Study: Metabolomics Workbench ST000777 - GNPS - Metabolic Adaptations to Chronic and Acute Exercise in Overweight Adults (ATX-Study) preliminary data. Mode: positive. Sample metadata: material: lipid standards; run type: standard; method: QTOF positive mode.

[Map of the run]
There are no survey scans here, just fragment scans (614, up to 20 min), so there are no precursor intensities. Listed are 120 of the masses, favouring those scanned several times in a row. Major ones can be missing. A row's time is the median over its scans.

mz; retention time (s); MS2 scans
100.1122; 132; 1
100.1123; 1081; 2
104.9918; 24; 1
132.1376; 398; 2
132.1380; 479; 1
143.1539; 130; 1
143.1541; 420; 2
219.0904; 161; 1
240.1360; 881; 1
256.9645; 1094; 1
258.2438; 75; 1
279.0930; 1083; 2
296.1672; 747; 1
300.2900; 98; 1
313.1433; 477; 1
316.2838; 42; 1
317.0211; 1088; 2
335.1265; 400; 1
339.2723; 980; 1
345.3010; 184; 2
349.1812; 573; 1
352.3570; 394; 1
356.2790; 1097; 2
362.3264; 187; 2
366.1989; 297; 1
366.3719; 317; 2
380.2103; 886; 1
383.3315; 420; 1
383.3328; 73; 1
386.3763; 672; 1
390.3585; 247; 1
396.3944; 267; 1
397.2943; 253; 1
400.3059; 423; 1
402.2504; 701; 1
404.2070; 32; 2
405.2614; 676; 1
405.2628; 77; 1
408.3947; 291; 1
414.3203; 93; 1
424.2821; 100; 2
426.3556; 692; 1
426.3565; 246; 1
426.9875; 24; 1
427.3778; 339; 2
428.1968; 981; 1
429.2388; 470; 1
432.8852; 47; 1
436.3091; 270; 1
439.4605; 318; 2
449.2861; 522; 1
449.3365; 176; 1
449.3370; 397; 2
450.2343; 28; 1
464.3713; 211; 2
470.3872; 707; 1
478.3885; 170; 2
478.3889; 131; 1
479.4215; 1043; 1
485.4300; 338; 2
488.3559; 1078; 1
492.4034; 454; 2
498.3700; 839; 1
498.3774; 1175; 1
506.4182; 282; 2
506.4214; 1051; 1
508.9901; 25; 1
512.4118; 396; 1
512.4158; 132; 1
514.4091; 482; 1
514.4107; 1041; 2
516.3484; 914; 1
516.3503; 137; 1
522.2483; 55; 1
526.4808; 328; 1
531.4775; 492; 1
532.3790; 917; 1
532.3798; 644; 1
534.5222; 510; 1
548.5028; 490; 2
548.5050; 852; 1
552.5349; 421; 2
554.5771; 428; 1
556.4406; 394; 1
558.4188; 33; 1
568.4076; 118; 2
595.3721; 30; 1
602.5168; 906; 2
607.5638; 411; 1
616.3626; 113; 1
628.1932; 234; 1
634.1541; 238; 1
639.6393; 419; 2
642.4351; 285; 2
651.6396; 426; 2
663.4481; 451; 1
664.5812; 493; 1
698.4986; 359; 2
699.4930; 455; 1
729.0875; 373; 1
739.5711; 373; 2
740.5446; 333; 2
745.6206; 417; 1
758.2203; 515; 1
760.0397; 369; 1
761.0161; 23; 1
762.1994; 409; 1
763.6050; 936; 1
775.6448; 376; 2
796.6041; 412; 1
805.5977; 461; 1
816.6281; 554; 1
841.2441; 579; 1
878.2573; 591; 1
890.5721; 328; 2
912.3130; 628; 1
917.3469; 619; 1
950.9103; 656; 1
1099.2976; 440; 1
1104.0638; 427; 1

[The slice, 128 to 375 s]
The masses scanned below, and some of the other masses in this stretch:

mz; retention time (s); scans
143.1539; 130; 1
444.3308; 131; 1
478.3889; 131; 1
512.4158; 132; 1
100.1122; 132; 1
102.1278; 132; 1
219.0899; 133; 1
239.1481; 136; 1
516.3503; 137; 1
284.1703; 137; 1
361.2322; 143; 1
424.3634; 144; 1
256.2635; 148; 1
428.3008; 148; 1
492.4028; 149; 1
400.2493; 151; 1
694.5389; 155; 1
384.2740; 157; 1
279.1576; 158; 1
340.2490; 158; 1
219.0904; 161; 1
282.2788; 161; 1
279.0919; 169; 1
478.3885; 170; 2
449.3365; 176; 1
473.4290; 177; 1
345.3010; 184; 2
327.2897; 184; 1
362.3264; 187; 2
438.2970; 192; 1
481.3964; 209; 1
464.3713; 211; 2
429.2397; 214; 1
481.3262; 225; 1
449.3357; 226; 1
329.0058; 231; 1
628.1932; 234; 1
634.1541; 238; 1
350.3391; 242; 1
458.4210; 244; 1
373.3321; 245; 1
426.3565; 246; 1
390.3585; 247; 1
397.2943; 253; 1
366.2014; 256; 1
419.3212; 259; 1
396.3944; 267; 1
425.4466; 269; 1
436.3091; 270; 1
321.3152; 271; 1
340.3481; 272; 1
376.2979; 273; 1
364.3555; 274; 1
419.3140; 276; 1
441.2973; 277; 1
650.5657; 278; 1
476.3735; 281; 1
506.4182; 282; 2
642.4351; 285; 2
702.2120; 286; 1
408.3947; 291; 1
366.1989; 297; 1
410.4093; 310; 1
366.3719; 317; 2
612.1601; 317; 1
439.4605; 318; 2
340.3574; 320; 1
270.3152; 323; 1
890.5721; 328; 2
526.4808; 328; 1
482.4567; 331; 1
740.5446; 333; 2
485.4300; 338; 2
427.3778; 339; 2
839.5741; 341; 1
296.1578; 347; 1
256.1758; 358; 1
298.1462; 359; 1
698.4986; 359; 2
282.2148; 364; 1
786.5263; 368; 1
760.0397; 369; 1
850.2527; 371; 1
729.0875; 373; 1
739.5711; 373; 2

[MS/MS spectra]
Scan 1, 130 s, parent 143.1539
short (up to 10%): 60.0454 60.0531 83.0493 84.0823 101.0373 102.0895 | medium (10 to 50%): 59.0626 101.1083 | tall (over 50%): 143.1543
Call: Ion formula probably C8H19N2+. Another ion of the same compound would help confirm this.

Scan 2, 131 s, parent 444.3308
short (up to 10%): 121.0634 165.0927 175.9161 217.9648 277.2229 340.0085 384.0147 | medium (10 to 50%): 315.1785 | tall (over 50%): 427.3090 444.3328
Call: [M+NH4]+ of C24H42O6; best candidate, uncertain: CC(C)(C)CC(C)(C)c1ccc(OCCOCCOCCOCCOCCO)cc1. Likely class: Benzene and substituted derivatives. This scan alone may not settle the call.
Candidates for C24H42O6 [M+NH4]+, with the chance of each:
0.70 CC(C)(C)CC(C)(C)c1ccc(OCCOCCOCCOCCOCCO)cc1
0.03 CCCCCC(C)(C)c1ccc(OCCOCCOCCOCCOCCO)cc1
0.27 something else
Annotated peaks:
315.1785 C16H27O6+ loss of C8H19N
427.3090 C24H43O6+ loss of NH3
444.3328 precursor

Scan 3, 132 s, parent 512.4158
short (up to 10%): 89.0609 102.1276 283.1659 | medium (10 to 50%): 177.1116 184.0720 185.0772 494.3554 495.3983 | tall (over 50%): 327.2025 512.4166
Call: Low-mass fragments fit 102.1276 C6H16N+, 89.0609 C4H9O2+.

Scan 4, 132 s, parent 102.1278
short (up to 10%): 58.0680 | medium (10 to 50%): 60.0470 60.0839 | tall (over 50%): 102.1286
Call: Ion formula probably C6H16N+.

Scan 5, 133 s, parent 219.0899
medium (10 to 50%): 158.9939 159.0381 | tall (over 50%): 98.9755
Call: Likely metal adduct ion.

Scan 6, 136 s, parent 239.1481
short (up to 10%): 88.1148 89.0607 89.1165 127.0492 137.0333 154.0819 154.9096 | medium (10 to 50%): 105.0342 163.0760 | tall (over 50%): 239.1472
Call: Ion formula probably C10H23O6+. This spectrum alone may not be enough to confirm it.

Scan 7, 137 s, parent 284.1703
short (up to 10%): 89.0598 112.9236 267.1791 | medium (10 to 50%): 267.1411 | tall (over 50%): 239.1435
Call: Ion formula probably C11H26NO7+. This scan alone may not settle the call.

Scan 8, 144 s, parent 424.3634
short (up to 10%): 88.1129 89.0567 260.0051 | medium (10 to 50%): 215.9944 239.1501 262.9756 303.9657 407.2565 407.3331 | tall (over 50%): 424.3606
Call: Ion formula probably C22H50NO6+. This scan alone may not settle the call.

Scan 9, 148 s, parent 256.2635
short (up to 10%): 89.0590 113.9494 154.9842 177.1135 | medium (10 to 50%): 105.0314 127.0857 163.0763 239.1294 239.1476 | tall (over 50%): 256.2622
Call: Ion formula probably C16H34NO+. Some main peaks are unassigned, so the spectrum may be mixed.

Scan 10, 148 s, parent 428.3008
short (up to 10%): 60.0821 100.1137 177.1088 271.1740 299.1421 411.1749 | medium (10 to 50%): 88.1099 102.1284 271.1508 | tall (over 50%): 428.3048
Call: Low-mass fragments fit 102.1284 C6H16N+, 60.0821 C3H10N+.

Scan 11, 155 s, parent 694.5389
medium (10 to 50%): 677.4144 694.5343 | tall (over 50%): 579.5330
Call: Ion formula probably C37H77NO8P+. This scan alone may not settle the call.

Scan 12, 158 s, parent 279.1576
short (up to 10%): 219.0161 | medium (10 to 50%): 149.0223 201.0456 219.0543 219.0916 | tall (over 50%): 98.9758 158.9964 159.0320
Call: Reads as calcium adduct ion (CaC10H27N2O4+).

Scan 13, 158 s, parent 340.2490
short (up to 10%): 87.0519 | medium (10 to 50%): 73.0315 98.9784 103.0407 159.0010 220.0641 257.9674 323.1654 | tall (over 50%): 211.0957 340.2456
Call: Ion formula C19H34NO4+; adduct and structure open. This scan alone may not settle the call.

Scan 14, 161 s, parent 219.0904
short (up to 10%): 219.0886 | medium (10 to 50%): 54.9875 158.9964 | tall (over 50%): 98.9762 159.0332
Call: Likely metal adduct ion.

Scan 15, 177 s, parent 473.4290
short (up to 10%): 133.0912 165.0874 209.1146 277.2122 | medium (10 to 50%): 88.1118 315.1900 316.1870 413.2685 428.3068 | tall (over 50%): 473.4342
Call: Low-mass fragments fit 88.1118 C5H14N+.

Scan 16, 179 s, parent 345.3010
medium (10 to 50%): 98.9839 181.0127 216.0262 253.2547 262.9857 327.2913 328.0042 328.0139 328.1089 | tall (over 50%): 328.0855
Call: Ion formula probably C20H41O4+. This scan alone may not settle the call. Some main peaks are unassigned, so the spectrum may be mixed.

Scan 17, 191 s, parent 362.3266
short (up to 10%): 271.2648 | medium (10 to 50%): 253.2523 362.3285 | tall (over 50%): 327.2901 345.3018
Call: Likely the lipid MG 17:0 (C20H40O4, [M+NH4]+).
Annotated peaks:
253.2523 C17H33O+
271.2648 C17H35O2+ loss of C3H9NO2
327.2901 C20H39O3+ loss of H2O + NH3
345.3018 C20H41O4+ loss of NH3
362.3285 precursor

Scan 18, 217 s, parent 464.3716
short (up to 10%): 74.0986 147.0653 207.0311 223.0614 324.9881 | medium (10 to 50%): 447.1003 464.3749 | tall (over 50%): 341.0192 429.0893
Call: Likely siloxane background ion.

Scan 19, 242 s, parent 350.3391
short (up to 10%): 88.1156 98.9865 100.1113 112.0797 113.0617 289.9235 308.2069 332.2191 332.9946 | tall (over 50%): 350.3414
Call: Low-mass fragments fit 100.1113 C6H14N+.

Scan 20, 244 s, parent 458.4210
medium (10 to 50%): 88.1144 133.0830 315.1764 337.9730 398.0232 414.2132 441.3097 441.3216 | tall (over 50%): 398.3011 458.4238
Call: Not annotated.

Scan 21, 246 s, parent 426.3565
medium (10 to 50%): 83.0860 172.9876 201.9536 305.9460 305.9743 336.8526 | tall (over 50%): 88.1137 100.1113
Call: Low-mass fragments fit 100.1113 C6H14N+, 83.0860 C6H11+.

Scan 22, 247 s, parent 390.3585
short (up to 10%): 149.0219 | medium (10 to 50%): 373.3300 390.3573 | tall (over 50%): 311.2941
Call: C22H48NO4+; most likely C22H44O4 as [M+NH4]+. No structure assigned.
Candidates for C22H44O4 [M+NH4]+, with the chance of each:
0.49 2-(2-hydroxyethoxy)ethyl octadecanoate, CCCCCCCCCCCCCCCCCC(=O)OCCOCCO
0.04 2-(2-hydroxyethoxy)ethyl 16-methylheptadecanoate, CC(C)CCCCCCCCCCCCCCC(=O)OCCOCCO
0.47 something else
Annotated peaks:
311.2941 C20H39O2+
373.3300 C22H45O4+ loss of NH3
390.3573 precursor

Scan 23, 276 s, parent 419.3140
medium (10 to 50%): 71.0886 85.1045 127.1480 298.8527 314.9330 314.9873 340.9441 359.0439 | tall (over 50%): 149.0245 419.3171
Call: Ion formula C26H43O4+; adduct and structure open. This scan alone may not settle the call.

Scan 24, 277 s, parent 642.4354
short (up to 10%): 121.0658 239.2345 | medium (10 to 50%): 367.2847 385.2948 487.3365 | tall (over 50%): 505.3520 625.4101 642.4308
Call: Precursor loses NH3 to 625.4101. Low-mass fragments fit 121.0658 C8H9O+.

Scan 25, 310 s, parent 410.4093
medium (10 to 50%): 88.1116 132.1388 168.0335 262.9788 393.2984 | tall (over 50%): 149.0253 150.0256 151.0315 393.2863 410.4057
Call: Low-mass fragments fit 132.1388 C7H18NO+, 88.1116 C5H14N+.

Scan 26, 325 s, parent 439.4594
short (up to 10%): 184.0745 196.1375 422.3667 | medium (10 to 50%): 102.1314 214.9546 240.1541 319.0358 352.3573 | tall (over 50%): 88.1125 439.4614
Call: Ion formula probably C28H59N2O+. This scan alone may not settle the call.
Annotated peaks:
88.1125 C5H14N+
352.3573 C23H46NO+ loss of C5H13N
439.4614 precursor

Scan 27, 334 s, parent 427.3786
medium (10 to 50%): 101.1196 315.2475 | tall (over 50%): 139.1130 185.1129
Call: C26H51O4+; most likely C26H50O4 as [M+H]+. No structure assigned.

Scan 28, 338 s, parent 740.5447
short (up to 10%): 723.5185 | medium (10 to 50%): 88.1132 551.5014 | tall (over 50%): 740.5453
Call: Ion formula probably C38H79NO10P+.
Annotated peaks:
551.5014 C35H67O4+
723.5185 C38H76O10P+ loss of NH3
740.5453 precursor

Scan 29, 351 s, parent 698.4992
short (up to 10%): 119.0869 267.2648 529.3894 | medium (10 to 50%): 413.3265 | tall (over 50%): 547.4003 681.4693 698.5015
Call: Ion formula probably C42H68NO7+.
Candidates for C42H64O7 [M+NH4]+, with the chance of each:
0.23 CCCCCCCCCCCCCCCCCC(=O)OCC(O)C1OC(c2ccc(C)c(C)c2)OC2COC(c3ccc(C)c(C)c3)OC21
0.77 something else
Annotated peaks:
119.0869 C9H11+
413.3265 C24H45O5+
529.3894 C33H53O5+ loss of C9H15NO2
547.4003 C33H55O6+ loss of C9H13NO
681.4693 C42H65O7+ loss of NH3
698.5015 precursor

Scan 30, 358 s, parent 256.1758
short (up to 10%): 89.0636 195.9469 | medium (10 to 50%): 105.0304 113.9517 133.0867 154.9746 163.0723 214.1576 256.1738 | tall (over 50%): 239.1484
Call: No confident match or formula.

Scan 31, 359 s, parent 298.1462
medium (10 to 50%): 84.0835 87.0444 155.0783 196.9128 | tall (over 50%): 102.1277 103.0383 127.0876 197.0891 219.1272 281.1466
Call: Low-mass fragments fit 127.0876 C6H11N2O+, 103.0383 C4H7O3+, 102.1277 C6H16N+, 87.0444 C4H7O2+. Candidate ion formulas, none certain: C10H21N5NaO4+, score 0.11.

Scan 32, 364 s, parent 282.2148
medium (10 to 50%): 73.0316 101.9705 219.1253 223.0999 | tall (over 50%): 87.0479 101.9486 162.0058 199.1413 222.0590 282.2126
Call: Unknown.

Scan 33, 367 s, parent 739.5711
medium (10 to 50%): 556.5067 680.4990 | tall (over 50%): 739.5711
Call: C40H81N2NaO6P+; most likely C40H81N2O6P as [M+Na]+. No structure assigned.
Annotated peaks:
680.4990 C37H72NNaO6P+ loss of C3H9N
739.5711 precursor

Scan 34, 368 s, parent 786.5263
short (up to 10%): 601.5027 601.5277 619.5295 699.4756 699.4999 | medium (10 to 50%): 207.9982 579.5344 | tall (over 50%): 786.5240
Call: C40H78NNaO10P+; most likely C40H78NO10P as [M+Na]+. No structure assigned. Likely class: Glycerophospholipids.
Annotated peaks:
207.9982 C3H8NNaO6P+
601.5027 C35H69O7+ loss of C5H9NNaO3P
786.5240 precursor

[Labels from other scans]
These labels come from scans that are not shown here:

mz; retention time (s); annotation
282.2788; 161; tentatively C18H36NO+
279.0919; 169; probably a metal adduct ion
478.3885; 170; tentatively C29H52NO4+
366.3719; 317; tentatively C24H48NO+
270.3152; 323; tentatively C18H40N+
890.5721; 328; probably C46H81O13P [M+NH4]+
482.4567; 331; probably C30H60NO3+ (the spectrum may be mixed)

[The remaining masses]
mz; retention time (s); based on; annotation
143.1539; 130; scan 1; tentatively C8H19N2+
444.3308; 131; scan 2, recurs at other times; tentatively CC(C)(C)CC(C)(C)c1ccc(OCCOCCOCCOCCOCCO)cc1, C24H42O6 [M+NH4]+, usually a lab contaminant (perhaps background, or a peak's tail)
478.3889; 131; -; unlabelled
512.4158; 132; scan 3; unlabelled
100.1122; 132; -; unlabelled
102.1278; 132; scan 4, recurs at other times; tentatively C6H16N+ (perhaps background, or a peak's tail)
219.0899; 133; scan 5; probably a metal adduct ion
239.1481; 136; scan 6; tentatively C10H23O6+
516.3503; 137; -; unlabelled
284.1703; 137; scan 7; tentatively C11H26NO7+
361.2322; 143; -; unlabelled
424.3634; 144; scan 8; tentatively C22H50NO6+
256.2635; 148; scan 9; tentatively C16H34NO+ (the spectrum may be mixed)
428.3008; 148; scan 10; unlabelled
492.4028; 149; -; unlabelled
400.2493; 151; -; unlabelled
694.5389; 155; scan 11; tentatively C37H77NO8P+
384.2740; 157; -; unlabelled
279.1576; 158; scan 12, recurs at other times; probably a calcium adduct ion (perhaps background, or a peak's tail)
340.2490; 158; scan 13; probably C19H34NO4+
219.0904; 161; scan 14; probably a metal adduct ion
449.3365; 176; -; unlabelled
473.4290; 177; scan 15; unlabelled
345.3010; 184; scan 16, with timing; probably [M+H]+ of the molecule that gives 362.3264 (likely MG 17:0)
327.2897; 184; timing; probably [M+H-H2O]+ of the molecule that gives 362.3264 (likely MG 17:0)
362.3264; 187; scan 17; likely MG 17:0, C20H40O4 [M+NH4]+
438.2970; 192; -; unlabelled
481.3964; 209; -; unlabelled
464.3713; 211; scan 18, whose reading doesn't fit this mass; unlabelled
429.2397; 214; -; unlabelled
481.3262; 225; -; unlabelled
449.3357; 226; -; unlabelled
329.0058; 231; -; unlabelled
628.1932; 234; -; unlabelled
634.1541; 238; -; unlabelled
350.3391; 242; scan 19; unlabelled
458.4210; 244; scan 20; unlabelled
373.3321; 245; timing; probably [M+H]+ of the molecule that gives 390.3585 (C22H44O4)
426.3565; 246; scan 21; unlabelled
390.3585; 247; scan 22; probably C22H44O4 [M+NH4]+
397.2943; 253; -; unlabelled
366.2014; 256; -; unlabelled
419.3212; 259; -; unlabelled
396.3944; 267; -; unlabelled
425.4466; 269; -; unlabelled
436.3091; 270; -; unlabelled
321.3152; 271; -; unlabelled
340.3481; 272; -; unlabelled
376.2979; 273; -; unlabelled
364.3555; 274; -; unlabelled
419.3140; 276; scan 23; probably C26H43O4+
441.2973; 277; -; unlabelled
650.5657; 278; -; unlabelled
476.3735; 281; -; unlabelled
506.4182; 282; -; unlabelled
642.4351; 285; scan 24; unlabelled
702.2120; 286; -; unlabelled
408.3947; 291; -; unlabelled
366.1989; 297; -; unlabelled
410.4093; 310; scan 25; unlabelled
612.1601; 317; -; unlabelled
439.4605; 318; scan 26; tentatively C28H59N2O+
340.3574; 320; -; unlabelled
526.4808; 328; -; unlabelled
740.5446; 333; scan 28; tentatively C38H79NO10P+
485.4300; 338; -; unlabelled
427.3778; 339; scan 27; probably C26H50O4 [M+H]+
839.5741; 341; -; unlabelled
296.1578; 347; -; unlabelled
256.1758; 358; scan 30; unlabelled
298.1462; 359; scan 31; unlabelled
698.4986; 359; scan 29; tentatively C42H68NO7+
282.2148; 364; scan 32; unlabelled
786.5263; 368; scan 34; probably C40H78NO10P [M+Na]+
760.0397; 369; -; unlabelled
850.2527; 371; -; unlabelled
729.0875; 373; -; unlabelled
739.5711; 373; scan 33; probably C40H81N2O6P [M+Na]+

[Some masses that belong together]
- At 187 s, 3 masses probably come from one molecule, likely MG 17:0 (C20H40O4): 362.3264 [M+NH4]+, 345.3010 [M+H]+ and 327.2897 [M+H-H2O]+.
- At 247 s, 2 masses probably come from one molecule, C22H44O4: 390.3585 [M+NH4]+ and 373.3321 [M+H]+.